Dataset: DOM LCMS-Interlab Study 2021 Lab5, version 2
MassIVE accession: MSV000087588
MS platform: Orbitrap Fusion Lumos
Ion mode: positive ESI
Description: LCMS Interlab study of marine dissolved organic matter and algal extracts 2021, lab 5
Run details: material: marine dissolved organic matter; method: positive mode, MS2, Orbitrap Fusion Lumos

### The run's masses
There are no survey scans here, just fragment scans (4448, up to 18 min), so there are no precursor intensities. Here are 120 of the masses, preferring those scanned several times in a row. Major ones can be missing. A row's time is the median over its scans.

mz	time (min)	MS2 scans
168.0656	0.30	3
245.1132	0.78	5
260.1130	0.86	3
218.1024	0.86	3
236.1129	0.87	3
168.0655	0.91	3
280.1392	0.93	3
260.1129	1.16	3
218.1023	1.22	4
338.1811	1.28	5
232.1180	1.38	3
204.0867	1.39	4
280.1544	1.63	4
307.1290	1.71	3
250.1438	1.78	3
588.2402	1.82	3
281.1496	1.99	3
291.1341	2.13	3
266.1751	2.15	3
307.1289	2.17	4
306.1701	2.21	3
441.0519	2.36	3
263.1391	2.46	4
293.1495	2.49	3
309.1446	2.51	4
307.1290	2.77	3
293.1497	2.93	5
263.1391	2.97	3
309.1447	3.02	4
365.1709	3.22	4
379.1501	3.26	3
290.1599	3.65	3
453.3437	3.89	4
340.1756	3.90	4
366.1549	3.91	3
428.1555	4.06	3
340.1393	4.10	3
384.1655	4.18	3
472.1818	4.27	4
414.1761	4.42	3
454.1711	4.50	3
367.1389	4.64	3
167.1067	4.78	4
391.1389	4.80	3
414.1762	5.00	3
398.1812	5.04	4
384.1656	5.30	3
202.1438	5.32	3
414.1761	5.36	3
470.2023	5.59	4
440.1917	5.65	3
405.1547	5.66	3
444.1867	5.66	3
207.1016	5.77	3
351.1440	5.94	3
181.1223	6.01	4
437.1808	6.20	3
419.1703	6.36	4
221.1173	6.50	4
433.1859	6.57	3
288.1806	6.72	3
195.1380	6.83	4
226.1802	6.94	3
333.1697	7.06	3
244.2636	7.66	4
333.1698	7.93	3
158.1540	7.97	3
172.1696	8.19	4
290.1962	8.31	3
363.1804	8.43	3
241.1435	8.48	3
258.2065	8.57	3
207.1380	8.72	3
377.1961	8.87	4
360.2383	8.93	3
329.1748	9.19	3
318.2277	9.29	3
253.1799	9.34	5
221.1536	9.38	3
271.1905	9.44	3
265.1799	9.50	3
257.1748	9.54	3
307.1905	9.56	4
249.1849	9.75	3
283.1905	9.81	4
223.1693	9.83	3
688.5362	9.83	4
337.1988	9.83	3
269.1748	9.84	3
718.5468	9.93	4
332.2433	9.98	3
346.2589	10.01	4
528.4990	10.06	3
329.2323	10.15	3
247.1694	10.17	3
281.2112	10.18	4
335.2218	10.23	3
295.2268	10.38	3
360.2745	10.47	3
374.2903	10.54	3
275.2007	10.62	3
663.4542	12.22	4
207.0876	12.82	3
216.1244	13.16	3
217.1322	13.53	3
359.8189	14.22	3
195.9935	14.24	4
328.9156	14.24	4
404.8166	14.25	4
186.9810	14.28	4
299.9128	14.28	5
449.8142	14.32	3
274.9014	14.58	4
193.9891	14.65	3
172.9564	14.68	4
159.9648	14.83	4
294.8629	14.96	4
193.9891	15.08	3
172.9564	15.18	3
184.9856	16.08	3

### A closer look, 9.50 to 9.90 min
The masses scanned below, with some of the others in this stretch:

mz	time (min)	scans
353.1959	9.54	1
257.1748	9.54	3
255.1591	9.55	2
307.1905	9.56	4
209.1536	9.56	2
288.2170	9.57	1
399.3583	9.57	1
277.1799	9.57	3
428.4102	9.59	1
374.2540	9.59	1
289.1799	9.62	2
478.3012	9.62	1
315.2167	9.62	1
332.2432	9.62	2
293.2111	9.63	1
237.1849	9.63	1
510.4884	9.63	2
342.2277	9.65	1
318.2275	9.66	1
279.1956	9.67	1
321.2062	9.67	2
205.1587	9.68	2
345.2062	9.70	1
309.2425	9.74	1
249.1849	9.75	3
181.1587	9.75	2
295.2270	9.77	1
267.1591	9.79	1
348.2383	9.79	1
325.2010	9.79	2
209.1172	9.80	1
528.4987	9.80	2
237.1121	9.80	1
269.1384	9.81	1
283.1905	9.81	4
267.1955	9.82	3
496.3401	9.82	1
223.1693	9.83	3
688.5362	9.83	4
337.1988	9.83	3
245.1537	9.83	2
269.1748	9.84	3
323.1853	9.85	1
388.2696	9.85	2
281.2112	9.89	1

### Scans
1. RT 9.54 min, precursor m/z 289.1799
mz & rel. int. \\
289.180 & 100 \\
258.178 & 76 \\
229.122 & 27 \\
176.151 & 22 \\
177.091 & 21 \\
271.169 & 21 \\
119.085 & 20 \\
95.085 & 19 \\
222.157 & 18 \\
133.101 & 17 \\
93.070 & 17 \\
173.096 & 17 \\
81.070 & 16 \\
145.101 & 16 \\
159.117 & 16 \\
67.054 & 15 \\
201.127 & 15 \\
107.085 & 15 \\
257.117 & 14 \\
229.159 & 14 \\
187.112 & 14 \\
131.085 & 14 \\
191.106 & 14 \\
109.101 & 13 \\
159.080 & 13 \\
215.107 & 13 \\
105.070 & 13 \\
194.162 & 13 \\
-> Composition C18H25O3+; not identified further. Estimated probability 1.00.
Annotated peaks:
- 67.054: C5H7+
- 81.070: C6H9+
- 93.070: C7H9+
- 95.085: C7H11+
- 105.070: C8H9+
- 107.085: C8H11+
- 109.101: C8H13+
- 119.085: C9H11+
- 131.085: C10H11+
- 133.101: C10H13+
- 145.101: C11H13+
- 159.080: C11H11O+
- 159.117: C12H15+
- 173.096: C12H13O+
- 177.091: C11H13O2+
- 187.112: C13H15O+
- 191.106: C12H15O2+ loss of C6H10O
- 201.127: C14H17O+ loss of C4H8O2
- 215.107: C14H15O2+ loss of C4H10O
- 229.122: C15H17O2+ loss of C3H8O
- 229.159: C16H21O+ loss of C2H4O2
- 271.169: C18H23O2+ loss of H2O
- 289.180: C18H25O3+ (precursor)

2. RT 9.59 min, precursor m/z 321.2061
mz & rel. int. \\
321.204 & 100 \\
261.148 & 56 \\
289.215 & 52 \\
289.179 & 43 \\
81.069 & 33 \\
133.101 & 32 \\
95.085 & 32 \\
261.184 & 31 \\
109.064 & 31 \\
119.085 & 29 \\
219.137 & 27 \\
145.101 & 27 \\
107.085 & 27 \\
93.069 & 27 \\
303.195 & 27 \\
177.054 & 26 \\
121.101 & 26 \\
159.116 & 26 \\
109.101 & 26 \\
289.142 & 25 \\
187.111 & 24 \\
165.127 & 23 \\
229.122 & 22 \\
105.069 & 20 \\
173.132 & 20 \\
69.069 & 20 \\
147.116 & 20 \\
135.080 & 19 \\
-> Composition C19H29O4+; not identified further. Estimated probability 1.00.
Annotated peaks:
- 69.069: C5H9+
- 81.069: C6H9+
- 93.069: C7H9+
- 95.085: C7H11+
- 105.069: C8H9+
- 107.085: C8H11+
- 109.064: C7H9O+
- 109.101: C8H13+
- 119.085: C9H11+
- 121.101: C9H13+
- 133.101: C10H13+
- 135.080: C9H11O+
- 145.101: C11H13+
- 147.116: C11H15+
- 159.116: C12H15+
- 165.127: C11H17O+
- 173.132: C13H17+
- 177.054: C10H9O3+
- 187.111: C13H15O+
- 219.137: C14H19O2+
- 261.148: C16H21O3+ loss of C3H8O
- 261.184: C17H25O2+ loss of C2H4O2
- 289.179: C18H25O3+ loss of CH4O
- 303.195: C19H27O3+ loss of H2O
- 321.204: C19H29O4+ (precursor)

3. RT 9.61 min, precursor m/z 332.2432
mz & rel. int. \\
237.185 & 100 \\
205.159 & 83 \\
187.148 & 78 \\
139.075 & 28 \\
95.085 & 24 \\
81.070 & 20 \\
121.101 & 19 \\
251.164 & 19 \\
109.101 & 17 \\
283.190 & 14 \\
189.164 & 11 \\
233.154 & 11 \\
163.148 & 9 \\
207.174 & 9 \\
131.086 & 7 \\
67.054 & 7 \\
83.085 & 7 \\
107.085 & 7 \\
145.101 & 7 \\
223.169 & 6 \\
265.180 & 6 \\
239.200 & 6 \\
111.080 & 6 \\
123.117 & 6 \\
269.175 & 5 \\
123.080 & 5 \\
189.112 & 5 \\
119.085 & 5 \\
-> Composition C17H34NO5+; not identified further. Estimated probability 1.00.
Annotated peaks:
- 67.054: C5H7+
- 81.070: C6H9+
- 83.085: C6H11+
- 95.085: C7H11+
- 107.085: C8H11+
- 109.101: C8H13+
- 111.080: C7H11O+
- 119.085: C9H11+
- 121.101: C9H13+
- 123.080: C8H11O+
- 123.117: C9H15+
- 131.086: C10H11+
- 139.075: C8H11O2+
- 145.101: C11H13+
- 163.148: C12H19+
- 187.148: C14H19+
- 189.112: C9H17O4+
- 189.164: C14H21+
- 205.159: C14H21O+
- 207.174: C14H23O+
- 223.169: C14H23O2+
- 233.154: C15H21O2+
- 237.185: C15H25O2+
- 239.200: C15H27O2+ loss of C2H7NO3
- 251.164: C15H23O3+
- 265.180: C16H25O3+
- 269.175: C15H25O4+
- 283.190: C16H27O4+

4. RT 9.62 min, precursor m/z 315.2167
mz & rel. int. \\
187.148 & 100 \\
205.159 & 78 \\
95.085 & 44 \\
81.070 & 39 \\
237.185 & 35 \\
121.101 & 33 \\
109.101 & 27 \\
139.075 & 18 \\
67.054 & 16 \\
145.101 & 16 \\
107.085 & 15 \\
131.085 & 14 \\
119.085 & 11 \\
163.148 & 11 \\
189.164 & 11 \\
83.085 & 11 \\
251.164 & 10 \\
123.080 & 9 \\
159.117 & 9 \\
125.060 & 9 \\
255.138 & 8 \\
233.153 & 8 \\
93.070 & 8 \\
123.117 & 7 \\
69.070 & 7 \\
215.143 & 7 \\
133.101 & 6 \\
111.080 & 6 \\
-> Likely formula C17H30O5 ([M+H]+, ion C17H31O5+). Estimated probability 0.99.
Annotated peaks:
- 67.054: C5H7+
- 69.070: C5H9+
- 81.070: C6H9+
- 83.085: C6H11+
- 93.070: C7H9+
- 95.085: C7H11+
- 107.085: C8H11+
- 109.101: C8H13+
- 111.080: C7H11O+
- 119.085: C9H11+
- 121.101: C9H13+
- 123.080: C8H11O+
- 123.117: C9H15+
- 125.060: C7H9O2+
- 131.085: C10H11+
- 133.101: C10H13+
- 139.075: C8H11O2+
- 145.101: C11H13+
- 159.117: C12H15+
- 163.148: C12H19+
- 187.148: C14H19+
- 189.164: C14H21+
- 205.159: C14H21O+
- 215.143: C15H19O+
- 233.153: C15H21O2+
- 237.185: C15H25O2+ loss of C2H6O3
- 251.164: C15H23O3+

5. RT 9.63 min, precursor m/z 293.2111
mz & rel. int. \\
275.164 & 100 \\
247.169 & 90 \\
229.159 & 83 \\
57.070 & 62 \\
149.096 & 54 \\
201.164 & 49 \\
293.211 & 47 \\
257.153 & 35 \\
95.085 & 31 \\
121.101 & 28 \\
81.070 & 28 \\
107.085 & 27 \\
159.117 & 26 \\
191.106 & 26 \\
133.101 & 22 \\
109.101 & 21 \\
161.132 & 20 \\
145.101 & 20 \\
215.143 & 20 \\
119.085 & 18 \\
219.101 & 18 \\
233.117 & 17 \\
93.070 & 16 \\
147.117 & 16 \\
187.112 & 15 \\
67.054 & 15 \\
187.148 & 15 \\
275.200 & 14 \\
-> Composition C18H29O3+; not identified further. Estimated probability 1.00.
Annotated peaks:
- 57.070: C4H9+
- 67.054: C5H7+
- 81.070: C6H9+
- 93.070: C7H9+
- 95.085: C7H11+
- 107.085: C8H11+
- 109.101: C8H13+
- 119.085: C9H11+
- 121.101: C9H13+
- 133.101: C10H13+
- 145.101: C11H13+
- 147.117: C11H15+
- 149.096: C10H13O+
- 159.117: C12H15+
- 161.132: C12H17+
- 187.148: C14H19+
- 191.106: C12H15O2+
- 201.164: C15H21+ loss of C3H8O3
- 215.143: C15H19O+
- 229.159: C16H21O+
- 247.169: C16H23O2+ loss of C2H6O
- 275.200: C18H27O2+ loss of H2O
- 293.211: C18H29O3+ (precursor)

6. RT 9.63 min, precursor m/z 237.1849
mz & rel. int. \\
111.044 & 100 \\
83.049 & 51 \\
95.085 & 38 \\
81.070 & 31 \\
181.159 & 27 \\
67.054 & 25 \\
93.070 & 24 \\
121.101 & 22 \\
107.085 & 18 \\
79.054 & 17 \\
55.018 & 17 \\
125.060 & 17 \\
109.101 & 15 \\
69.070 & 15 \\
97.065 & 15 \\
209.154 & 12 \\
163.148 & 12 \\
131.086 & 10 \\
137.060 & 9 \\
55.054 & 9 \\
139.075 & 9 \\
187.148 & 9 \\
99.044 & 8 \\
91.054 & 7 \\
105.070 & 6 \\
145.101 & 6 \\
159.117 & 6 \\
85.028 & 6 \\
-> Composition C15H25O2+; not identified further. Estimated probability 1.00.
Annotated peaks:
- 55.018: C3H3O+
- 55.054: C4H7+
- 67.054: C5H7+
- 69.070: C5H9+
- 79.054: C6H7+
- 81.070: C6H9+
- 83.049: C5H7O+
- 85.028: C4H5O2+
- 91.054: C7H7+
- 93.070: C7H9+
- 95.085: C7H11+
- 97.065: C6H9O+
- 99.044: C5H7O2+
- 105.070: C8H9+
- 107.085: C8H11+
- 109.101: C8H13+
- 111.044: C6H7O2+
- 121.101: C9H13+
- 125.060: C7H9O2+
- 137.060: C8H9O2+
- 139.075: C8H11O2+ loss of C7H14
- 159.117: C12H15+
- 163.148: C12H19+ loss of C3H6O2
- 181.159: C12H21O+ loss of C3H4O
- 187.148: C14H19+
- 209.154: C13H21O2+ loss of C2H4

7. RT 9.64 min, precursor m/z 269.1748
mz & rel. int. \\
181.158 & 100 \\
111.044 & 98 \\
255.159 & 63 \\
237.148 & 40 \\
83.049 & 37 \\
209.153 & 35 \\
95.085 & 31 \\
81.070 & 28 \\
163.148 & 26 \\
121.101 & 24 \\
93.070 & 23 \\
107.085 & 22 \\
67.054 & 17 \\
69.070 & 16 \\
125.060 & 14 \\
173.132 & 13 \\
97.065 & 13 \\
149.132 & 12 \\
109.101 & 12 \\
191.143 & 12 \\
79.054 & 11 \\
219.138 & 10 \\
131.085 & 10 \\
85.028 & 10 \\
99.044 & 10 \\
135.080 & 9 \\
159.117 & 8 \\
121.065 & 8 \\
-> Composition C15H25O4+; not identified further. Estimated probability 1.00.
Annotated peaks:
- 67.054: C5H7+
- 69.070: C5H9+
- 79.054: C6H7+
- 81.070: C6H9+
- 83.049: C5H7O+
- 85.028: C4H5O2+
- 93.070: C7H9+
- 95.085: C7H11+
- 97.065: C6H9O+
- 99.044: C5H7O2+
- 107.085: C8H11+
- 109.101: C8H13+
- 111.044: C6H7O2+
- 121.065: C8H9O+
- 121.101: C9H13+
- 125.060: C7H9O2+
- 131.085: C10H11+
- 135.080: C9H11O+
- 149.132: C11H17+
- 159.117: C12H15+
- 163.148: C12H19+
- 173.132: C13H17+
- 181.158: C12H21O+ loss of C3H4O3
- 191.143: C13H19O+ loss of C2H6O3
- 209.153: C13H21O2+ loss of C2H4O2
- 219.138: C14H19O2+
- 237.148: C14H21O3+ loss of CH4O
- 255.159: C14H23O4+ loss of CH2

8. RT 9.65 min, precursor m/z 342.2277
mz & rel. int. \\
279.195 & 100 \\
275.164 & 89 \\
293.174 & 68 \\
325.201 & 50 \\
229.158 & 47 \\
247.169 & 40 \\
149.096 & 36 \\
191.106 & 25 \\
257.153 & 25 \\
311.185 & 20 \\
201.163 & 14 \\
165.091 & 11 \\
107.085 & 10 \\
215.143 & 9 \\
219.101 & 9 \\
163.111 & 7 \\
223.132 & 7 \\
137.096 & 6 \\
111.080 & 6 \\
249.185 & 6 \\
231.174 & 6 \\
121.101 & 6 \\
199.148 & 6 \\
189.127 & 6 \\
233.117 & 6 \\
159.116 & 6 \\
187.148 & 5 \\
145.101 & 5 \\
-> Likely formula C18H28O5 ([M+NH4]+, ion C18H32NO5+). Estimated probability 0.99.
Annotated peaks:
- 107.085: C8H11+
- 111.080: C7H11O+
- 121.101: C9H13+
- 137.096: C9H13O+
- 145.101: C11H13+
- 149.096: C10H13O+
- 159.116: C12H15+
- 163.111: C11H15O+
- 165.091: C10H13O2+
- 187.148: C14H19+
- 199.148: C15H19+
- 201.163: C15H21+
- 215.143: C15H19O+
- 223.132: C13H19O3+
- 229.158: C16H21O+
- 231.174: C16H23O+
- 247.169: C16H23O2+
- 249.185: C16H25O2+ loss of C2H7NO3
- 257.153: C17H21O2+
- 275.164: C17H23O3+
- 279.195: C17H27O3+ loss of CH5NO2
- 293.174: C17H25O4+
- 311.185: C17H27O5+ loss of CH5N
- 325.201: C18H29O5+ loss of NH3

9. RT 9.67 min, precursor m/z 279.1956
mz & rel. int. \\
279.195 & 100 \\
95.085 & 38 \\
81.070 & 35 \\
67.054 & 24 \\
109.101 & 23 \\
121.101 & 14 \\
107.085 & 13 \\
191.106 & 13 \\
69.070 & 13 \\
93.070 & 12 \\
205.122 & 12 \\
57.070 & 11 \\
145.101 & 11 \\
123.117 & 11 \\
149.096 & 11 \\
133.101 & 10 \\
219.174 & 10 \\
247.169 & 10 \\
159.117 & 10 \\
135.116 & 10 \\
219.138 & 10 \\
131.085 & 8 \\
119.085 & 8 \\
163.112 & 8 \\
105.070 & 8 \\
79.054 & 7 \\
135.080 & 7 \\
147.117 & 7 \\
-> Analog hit: FA 17:2;O | [M+H-H2O]+ | delta +13.9793 | +O -H2. 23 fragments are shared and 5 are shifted. Ion formula C17H27O3+. The link is tentative.
Annotated peaks:
- 57.070: C4H9+
- 67.054: C5H7+
- 69.070: C5H9+
- 79.054: C6H7+
- 81.070: C6H9+
- 93.070: C7H9+
- 95.085: C7H11+
- 105.070: C8H9+
- 107.085: C8H11+
- 109.101: C8H13+
- 119.085: C9H11+
- 121.101: C9H13+
- 123.117: C9H15+
- 131.085: C10H11+
- 133.101: C10H13+
- 135.080: C9H11O+
- 135.116: C10H15+
- 145.101: C11H13+
- 147.117: C11H15+
- 149.096: C10H13O+
- 159.117: C12H15+
- 163.112: C11H15O+
- 191.106: C12H15O2+ loss of C5H12O
- 205.122: C13H17O2+ loss of C4H10O
- 279.195: C17H27O3+ (precursor)

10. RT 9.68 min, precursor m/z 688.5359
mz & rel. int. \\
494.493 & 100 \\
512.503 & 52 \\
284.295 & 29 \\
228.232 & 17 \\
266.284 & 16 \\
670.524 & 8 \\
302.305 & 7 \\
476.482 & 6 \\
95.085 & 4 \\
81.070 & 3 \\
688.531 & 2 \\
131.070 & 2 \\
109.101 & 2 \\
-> Likely alpha-glucuronyl ceramide, CCCCCCCCCCCCCCCC(O)C(COC1OC(C(=O)O)C(O)C(O)C1O)NC(=O)CCCCCCCCCCCCC or a close isomer (C38H73NO9, [M+H]+). Estimated probability 0.75.
Annotated peaks:
- 228.232: C14H30NO+
- 266.284: C18H36N+
- 284.295: C18H38NO+
- 302.305: C18H40NO2+
- 476.482: C32H62NO+
- 494.493: C32H64NO2+
- 512.503: C32H66NO3+
- 670.524: C38H72NO8+ loss of H2O
- 688.531: C38H74NO9+ (precursor)

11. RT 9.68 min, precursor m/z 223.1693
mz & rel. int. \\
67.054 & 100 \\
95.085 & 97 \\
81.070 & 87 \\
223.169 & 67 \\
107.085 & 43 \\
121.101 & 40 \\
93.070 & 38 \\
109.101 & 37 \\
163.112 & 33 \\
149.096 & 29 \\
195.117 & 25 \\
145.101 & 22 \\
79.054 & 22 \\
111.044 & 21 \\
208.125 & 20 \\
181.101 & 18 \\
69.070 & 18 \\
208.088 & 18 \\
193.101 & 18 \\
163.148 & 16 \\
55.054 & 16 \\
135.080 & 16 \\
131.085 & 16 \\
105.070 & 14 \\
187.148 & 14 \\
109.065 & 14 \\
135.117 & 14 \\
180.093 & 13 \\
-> Composition C14H23O2+; not identified further. Estimated probability 1.00.
Annotated peaks:
- 55.054: C4H7+
- 67.054: C5H7+
- 69.070: C5H9+
- 79.054: C6H7+
- 81.070: C6H9+
- 93.070: C7H9+
- 95.085: C7H11+
- 105.070: C8H9+
- 107.085: C8H11+
- 109.065: C7H9O+
- 109.101: C8H13+
- 111.044: C6H7O2+
- 121.101: C9H13+
- 135.080: C9H11O+ loss of C5H12O
- 135.117: C10H15+ loss of C4H8O2
- 145.101: C11H13+
- 149.096: C10H13O+ loss of C4H10O
- 163.112: C11H15O+ loss of C3H8O
- 163.148: C12H19+ loss of C2H4O2
- 187.148: C14H19+ loss of 2 H2O
- 223.169: C14H23O2+ (precursor)

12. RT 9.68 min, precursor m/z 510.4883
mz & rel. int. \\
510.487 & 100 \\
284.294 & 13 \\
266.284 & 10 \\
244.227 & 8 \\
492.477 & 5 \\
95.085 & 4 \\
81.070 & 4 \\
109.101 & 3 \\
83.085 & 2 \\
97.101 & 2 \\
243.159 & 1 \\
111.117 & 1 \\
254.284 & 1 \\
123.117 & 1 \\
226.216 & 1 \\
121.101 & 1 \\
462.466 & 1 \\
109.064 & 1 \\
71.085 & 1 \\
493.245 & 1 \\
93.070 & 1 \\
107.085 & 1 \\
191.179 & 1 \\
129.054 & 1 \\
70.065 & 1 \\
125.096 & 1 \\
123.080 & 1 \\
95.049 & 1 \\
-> Composition C32H64NO3+; not identified further. Estimated probability 1.00. Class: Sphingolipids.
Annotated peaks:
- 70.065: C4H8N+
- 71.085: C5H11+
- 81.070: C6H9+
- 83.085: C6H11+
- 93.070: C7H9+
- 95.049: C6H7O+
- 95.085: C7H11+
- 97.101: C7H13+
- 107.085: C8H11+
- 109.064: C7H9O+
- 109.101: C8H13+
- 111.117: C8H15+
- 121.101: C9H13+
- 123.080: C8H11O+
- 123.117: C9H15+
- 125.096: C8H13O+
- 129.054: C6H9O3+
- 191.179: C14H23+
- 226.216: C14H28NO+
- 244.227: C14H30NO2+
- 254.284: C17H36N+
- 266.284: C18H36N+
- 284.294: C18H38NO+
- 462.466: C31H60NO+ loss of CH4O2
- 492.477: C32H62NO2+ loss of H2O
- 510.487: C32H64NO3+ (precursor)

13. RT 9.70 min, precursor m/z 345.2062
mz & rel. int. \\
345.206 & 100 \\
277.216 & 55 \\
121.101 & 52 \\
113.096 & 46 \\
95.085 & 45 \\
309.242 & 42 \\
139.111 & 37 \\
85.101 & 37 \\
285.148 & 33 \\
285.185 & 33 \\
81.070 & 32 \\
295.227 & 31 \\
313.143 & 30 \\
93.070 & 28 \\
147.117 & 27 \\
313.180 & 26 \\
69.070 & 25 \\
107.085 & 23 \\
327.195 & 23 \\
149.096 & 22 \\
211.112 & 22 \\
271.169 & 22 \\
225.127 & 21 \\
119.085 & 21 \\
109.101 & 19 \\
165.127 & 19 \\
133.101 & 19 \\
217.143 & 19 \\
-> Composition C21H29O4+; not identified further. Estimated probability 1.00.
Annotated peaks:
- 69.070: C5H9+
- 81.070: C6H9+
- 85.101: C6H13+
- 93.070: C7H9+
- 95.085: C7H11+
- 107.085: C8H11+
- 109.101: C8H13+
- 113.096: C7H13O+
- 119.085: C9H11+
- 121.101: C9H13+
- 133.101: C10H13+
- 139.111: C9H15O+
- 147.117: C11H15+
- 149.096: C10H13O+
- 165.127: C11H17O+
- 211.112: C15H15O+
- 217.143: C11H21O4+
- 225.127: C16H17O+
- 271.169: C18H23O2+ loss of C3H6O2
- 285.148: C18H21O3+ loss of C3H8O
- 285.185: C19H25O2+ loss of C2H4O2
- 313.180: C20H25O3+ loss of CH4O
- 327.195: C21H27O3+ loss of H2O
- 345.206: C21H29O4+ (precursor)

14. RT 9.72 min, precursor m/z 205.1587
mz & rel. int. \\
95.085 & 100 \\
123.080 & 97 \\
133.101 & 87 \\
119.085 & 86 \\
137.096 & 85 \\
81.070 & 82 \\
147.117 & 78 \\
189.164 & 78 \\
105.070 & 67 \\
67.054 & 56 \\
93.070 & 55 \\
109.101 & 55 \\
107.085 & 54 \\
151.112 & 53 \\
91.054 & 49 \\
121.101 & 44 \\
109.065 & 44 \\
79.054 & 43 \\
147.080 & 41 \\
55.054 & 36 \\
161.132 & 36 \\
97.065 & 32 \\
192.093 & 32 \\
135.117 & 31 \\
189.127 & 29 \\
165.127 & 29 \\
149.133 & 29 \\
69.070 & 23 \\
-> Composition C14H21O+; not identified further. Estimated probability 1.00.
Annotated peaks:
- 55.054: C4H7+
- 67.054: C5H7+
- 69.070: C5H9+
- 79.054: C6H7+
- 81.070: C6H9+
- 91.054: C7H7+
- 93.070: C7H9+
- 95.085: C7H11+
- 97.065: C6H9O+
- 105.070: C8H9+
- 107.085: C8H11+ loss of C6H10O
- 109.065: C7H9O+ loss of C7H12
- 109.101: C8H13+ loss of C6H8O
- 119.085: C9H11+ loss of C5H10O
- 121.101: C9H13+ loss of C5H8O
- 123.080: C8H11O+ loss of C6H10
- 133.101: C10H13+ loss of C4H8O
- 135.117: C10H15+ loss of C4H6O
- 137.096: C9H13O+ loss of C5H8
- 147.080: C10H11O+ loss of C4H10
- 147.117: C11H15+ loss of C3H6O
- 149.133: C11H17+ loss of C3H4O
- 151.112: C10H15O+ loss of C4H6
- 161.132: C12H17+ loss of C2H4O
- 165.127: C11H17O+ loss of C3H4
- 189.127: C13H17O+ loss of CH4

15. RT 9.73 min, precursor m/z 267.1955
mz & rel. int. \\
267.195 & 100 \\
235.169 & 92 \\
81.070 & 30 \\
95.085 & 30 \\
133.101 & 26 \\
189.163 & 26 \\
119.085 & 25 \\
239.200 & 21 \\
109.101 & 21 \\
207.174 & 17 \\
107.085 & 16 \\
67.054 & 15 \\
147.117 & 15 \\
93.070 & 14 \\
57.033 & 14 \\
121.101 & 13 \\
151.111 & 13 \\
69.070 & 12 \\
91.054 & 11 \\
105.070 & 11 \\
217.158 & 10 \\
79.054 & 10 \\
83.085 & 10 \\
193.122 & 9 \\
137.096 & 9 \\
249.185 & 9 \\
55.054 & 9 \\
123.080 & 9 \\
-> Composition C16H27O3+; not identified further. Estimated probability 1.00.
Annotated peaks:
- 55.054: C4H7+
- 57.033: C3H5O+
- 67.054: C5H7+
- 69.070: C5H9+
- 79.054: C6H7+
- 81.070: C6H9+
- 83.085: C6H11+
- 91.054: C7H7+
- 93.070: C7H9+
- 95.085: C7H11+
- 105.070: C8H9+
- 107.085: C8H11+
- 109.101: C8H13+
- 119.085: C9H11+
- 121.101: C9H13+
- 123.080: C8H11O+
- 133.101: C10H13+
- 137.096: C9H13O+
- 147.117: C11H15+
- 151.111: C10H15O+
- 189.163: C14H21+ loss of C2H6O3
- 193.122: C12H17O2+ loss of C4H10O
- 207.174: C14H23O+ loss of C2H4O2
- 217.158: C15H21O+
- 235.169: C15H23O2+ loss of CH4O
- 239.200: C15H27O2+ loss of CO
- 249.185: C16H25O2+ loss of H2O
- 267.195: C16H27O3+ (precursor)
Candidates for C16H26O3 [M+H]+, with the chance of each:
- COC(=O)C=C(C)CCC=C(C)CCC1OC1(C)C 0.08
- other 0.92

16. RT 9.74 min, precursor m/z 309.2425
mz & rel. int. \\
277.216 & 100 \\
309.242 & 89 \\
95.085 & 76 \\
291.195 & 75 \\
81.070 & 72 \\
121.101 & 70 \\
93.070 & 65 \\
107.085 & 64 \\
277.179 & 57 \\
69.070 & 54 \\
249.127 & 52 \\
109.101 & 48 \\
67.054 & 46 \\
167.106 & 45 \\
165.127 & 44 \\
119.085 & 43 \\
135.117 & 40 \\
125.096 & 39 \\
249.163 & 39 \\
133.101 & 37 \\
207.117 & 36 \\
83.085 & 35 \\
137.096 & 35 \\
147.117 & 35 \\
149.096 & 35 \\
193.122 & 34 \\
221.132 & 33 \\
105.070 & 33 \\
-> Composition C19H33O3+; not identified further. Estimated probability 0.99.
Annotated peaks:
- 67.054: C5H7+
- 69.070: C5H9+
- 81.070: C6H9+
- 83.085: C6H11+
- 93.070: C7H9+
- 95.085: C7H11+
- 105.070: C8H9+
- 107.085: C8H11+
- 109.101: C8H13+
- 119.085: C9H11+
- 121.101: C9H13+
- 125.096: C8H13O+
- 133.101: C10H13+
- 135.117: C10H15+
- 137.096: C9H13O+
- 147.117: C11H15+
- 149.096: C10H13O+
- 165.127: C11H17O+
- 167.106: C10H15O2+
- 193.122: C12H17O2+
- 277.216: C18H29O2+ loss of CH4O
- 309.242: C19H33O3+ (precursor)

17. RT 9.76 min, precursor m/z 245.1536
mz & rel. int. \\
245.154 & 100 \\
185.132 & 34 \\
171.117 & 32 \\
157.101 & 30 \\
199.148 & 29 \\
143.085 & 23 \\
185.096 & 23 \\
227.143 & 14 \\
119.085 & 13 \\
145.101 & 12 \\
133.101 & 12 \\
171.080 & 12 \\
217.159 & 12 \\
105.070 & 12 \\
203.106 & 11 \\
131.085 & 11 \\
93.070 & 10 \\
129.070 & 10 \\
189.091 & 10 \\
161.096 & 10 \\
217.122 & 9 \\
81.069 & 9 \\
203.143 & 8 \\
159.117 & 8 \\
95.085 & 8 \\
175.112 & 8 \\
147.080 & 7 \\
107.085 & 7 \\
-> Composition C16H21O2+; not identified further. Estimated probability 1.00.
Annotated peaks:
- 81.069: C6H9+
- 93.070: C7H9+
- 95.085: C7H11+
- 105.070: C8H9+
- 107.085: C8H11+
- 119.085: C9H11+
- 129.070: C10H9+
- 131.085: C10H11+
- 133.101: C10H13+
- 143.085: C11H11+
- 145.101: C11H13+
- 147.080: C10H11O+ loss of C6H10O
- 157.101: C12H13+ loss of C4H8O2
- 159.117: C12H15+ loss of C4H6O2
- 161.096: C11H13O+ loss of C5H8O
- 171.080: C12H11O+ loss of C4H10O
- 171.117: C13H15+ loss of C3H6O2
- 175.112: C12H15O+ loss of C4H6O
- 185.096: C13H13O+ loss of C3H8O
- 185.132: C14H17+ loss of C2H4O2
- 189.091: C12H13O2+ loss of C4H8
- 199.148: C15H19+ loss of CH2O2
- 203.106: C13H15O2+ loss of C3H6
- 203.143: C14H19O+ loss of C2H2O
- 217.122: C14H17O2+ loss of C2H4
- 217.159: C15H21O+ loss of CO
- 227.143: C16H19O+ loss of H2O
- 245.154: C16H21O2+ (precursor)

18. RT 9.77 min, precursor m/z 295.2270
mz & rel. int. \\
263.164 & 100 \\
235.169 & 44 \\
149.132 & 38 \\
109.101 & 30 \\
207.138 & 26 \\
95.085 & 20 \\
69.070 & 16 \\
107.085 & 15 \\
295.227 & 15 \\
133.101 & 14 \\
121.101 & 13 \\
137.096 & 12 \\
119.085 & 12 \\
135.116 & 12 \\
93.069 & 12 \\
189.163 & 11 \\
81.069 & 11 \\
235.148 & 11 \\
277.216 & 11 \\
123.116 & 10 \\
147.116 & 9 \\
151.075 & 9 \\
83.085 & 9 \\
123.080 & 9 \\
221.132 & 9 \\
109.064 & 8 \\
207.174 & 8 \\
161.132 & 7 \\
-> Composition C18H31O3+; not identified further. Estimated probability 1.00.
Annotated peaks:
- 69.070: C5H9+
- 81.069: C6H9+
- 83.085: C6H11+
- 93.069: C7H9+
- 95.085: C7H11+
- 107.085: C8H11+
- 109.064: C7H9O+
- 109.101: C8H13+
- 119.085: C9H11+
- 121.101: C9H13+
- 123.080: C8H11O+
- 123.116: C9H15+
- 133.101: C10H13+
- 135.116: C10H15+
- 137.096: C9H13O+
- 147.116: C11H15+
- 149.132: C11H17+
- 151.075: C9H11O2+
- 161.132: C12H17+
- 189.163: C14H21+
- 207.138: C13H19O2+ loss of C5H12O
- 207.174: C14H23O+ loss of C4H8O2
- 235.169: C15H23O2+ loss of C3H8O
- 277.216: C18H29O2+ loss of H2O
- 295.227: C18H31O3+ (precursor)

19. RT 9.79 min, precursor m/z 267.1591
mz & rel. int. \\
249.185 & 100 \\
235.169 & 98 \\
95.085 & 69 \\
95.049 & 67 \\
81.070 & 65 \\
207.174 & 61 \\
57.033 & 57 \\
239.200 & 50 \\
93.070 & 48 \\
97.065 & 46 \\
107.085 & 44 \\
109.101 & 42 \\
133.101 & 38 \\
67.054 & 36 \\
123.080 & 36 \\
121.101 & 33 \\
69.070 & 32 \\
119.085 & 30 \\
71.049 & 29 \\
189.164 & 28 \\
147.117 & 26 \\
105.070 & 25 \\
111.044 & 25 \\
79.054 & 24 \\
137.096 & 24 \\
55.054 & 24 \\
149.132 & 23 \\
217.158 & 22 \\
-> Likely formula C15H22O4 ([M+H]+, ion C15H23O4+). Estimated probability 0.94.
Annotated peaks:
- 55.054: C4H7+
- 57.033: C3H5O+
- 67.054: C5H7+
- 69.070: C5H9+
- 71.049: C4H7O+
- 79.054: C6H7+
- 81.070: C6H9+
- 93.070: C7H9+
- 95.049: C6H7O+
- 95.085: C7H11+
- 97.065: C6H9O+
- 105.070: C8H9+
- 107.085: C8H11+
- 109.101: C8H13+
- 111.044: C6H7O2+
- 119.085: C9H11+
- 121.101: C9H13+
- 123.080: C8H11O+
- 133.101: C10H13+
- 137.096: C9H13O+
- 147.117: C11H15+
- 149.132: C11H17+
- 189.164: C14H21+ loss of CH2O4

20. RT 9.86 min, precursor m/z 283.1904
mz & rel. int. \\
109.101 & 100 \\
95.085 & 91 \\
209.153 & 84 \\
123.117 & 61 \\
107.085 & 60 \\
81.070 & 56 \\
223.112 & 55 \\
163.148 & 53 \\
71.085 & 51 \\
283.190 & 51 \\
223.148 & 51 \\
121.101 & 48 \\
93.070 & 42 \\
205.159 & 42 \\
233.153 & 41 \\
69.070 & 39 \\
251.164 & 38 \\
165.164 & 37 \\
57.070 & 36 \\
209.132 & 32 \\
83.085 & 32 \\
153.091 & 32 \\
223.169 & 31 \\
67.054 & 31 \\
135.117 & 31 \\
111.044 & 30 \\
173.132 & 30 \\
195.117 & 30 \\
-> Likely formula C16H26O4 ([M+H]+, ion C16H27O4+). Estimated probability 0.79.
Annotated peaks:
- 57.070: C4H9+
- 67.054: C5H7+
- 69.070: C5H9+
- 71.085: C5H11+
- 81.070: C6H9+
- 83.085: C6H11+
- 93.070: C7H9+
- 95.085: C7H11+
- 107.085: C8H11+
- 109.101: C8H13+
- 111.044: C6H7O2+
- 121.101: C9H13+
- 123.117: C9H15+
- 135.117: C10H15+
- 153.091: C9H13O2+
- 163.148: C12H19+
- 165.164: C12H21+
- 173.132: C13H17+
- 195.117: C15H15+
- 205.159: C14H21O+ loss of C2H6O3
- 209.153: C13H21O2+ loss of C3H6O2
- 223.169: C14H23O2+ loss of C2H4O2
- 233.153: C15H21O2+
- 251.164: C15H23O3+ loss of CH4O
- 283.190: C16H27O4+ (precursor)

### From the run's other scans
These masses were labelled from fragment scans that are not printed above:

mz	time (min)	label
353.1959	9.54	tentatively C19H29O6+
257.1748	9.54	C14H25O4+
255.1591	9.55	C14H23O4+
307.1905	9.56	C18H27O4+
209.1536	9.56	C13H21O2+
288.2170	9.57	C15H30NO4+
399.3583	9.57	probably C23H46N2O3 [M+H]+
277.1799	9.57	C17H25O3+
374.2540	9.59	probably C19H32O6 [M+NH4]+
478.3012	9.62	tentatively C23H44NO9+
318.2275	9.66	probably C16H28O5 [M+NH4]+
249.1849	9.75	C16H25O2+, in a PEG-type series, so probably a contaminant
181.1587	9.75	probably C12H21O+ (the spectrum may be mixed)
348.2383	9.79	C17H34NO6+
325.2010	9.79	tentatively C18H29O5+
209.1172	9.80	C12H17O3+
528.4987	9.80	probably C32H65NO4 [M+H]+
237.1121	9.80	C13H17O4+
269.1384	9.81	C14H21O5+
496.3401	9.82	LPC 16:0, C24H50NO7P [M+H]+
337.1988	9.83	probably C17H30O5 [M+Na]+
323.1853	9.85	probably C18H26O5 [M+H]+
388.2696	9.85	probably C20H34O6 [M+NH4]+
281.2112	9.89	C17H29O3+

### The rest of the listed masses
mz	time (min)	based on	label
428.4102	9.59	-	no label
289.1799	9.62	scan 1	C18H25O3+
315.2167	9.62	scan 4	probably C17H30O5 [M+H]+
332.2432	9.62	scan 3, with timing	probably [M+NH4]+ of the molecule that gives 315.2167 (C17H30O5)
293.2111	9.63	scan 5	C18H29O3+, in a PEG-type series, so probably a contaminant
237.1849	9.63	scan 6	C15H25O2+
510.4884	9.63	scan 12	C32H64NO3+
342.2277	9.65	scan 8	probably C18H28O5 [M+NH4]+
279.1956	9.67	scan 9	C17H27O3+
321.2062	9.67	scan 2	C19H29O4+
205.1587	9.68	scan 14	C14H21O+, in a PEG-type series, so probably a contaminant
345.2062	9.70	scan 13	C21H29O4+
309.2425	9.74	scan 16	C19H33O3+
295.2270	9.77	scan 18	C18H31O3+
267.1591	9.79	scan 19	probably C15H22O4 [M+H]+
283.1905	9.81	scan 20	probably C16H26O4 [M+H]+
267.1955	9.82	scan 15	C16H27O3+
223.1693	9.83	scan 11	C14H23O2+
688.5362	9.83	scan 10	likely alpha-glucuronyl ceramide or an isomer, C38H73NO9 [M+H]+
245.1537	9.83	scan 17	C16H21O2+
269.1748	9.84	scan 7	C15H25O4+

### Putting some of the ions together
- At 9.62 min, 2 masses probably come from one molecule, C17H30O5: 315.2167 [M+H]+ and 332.2432 [M+NH4]+.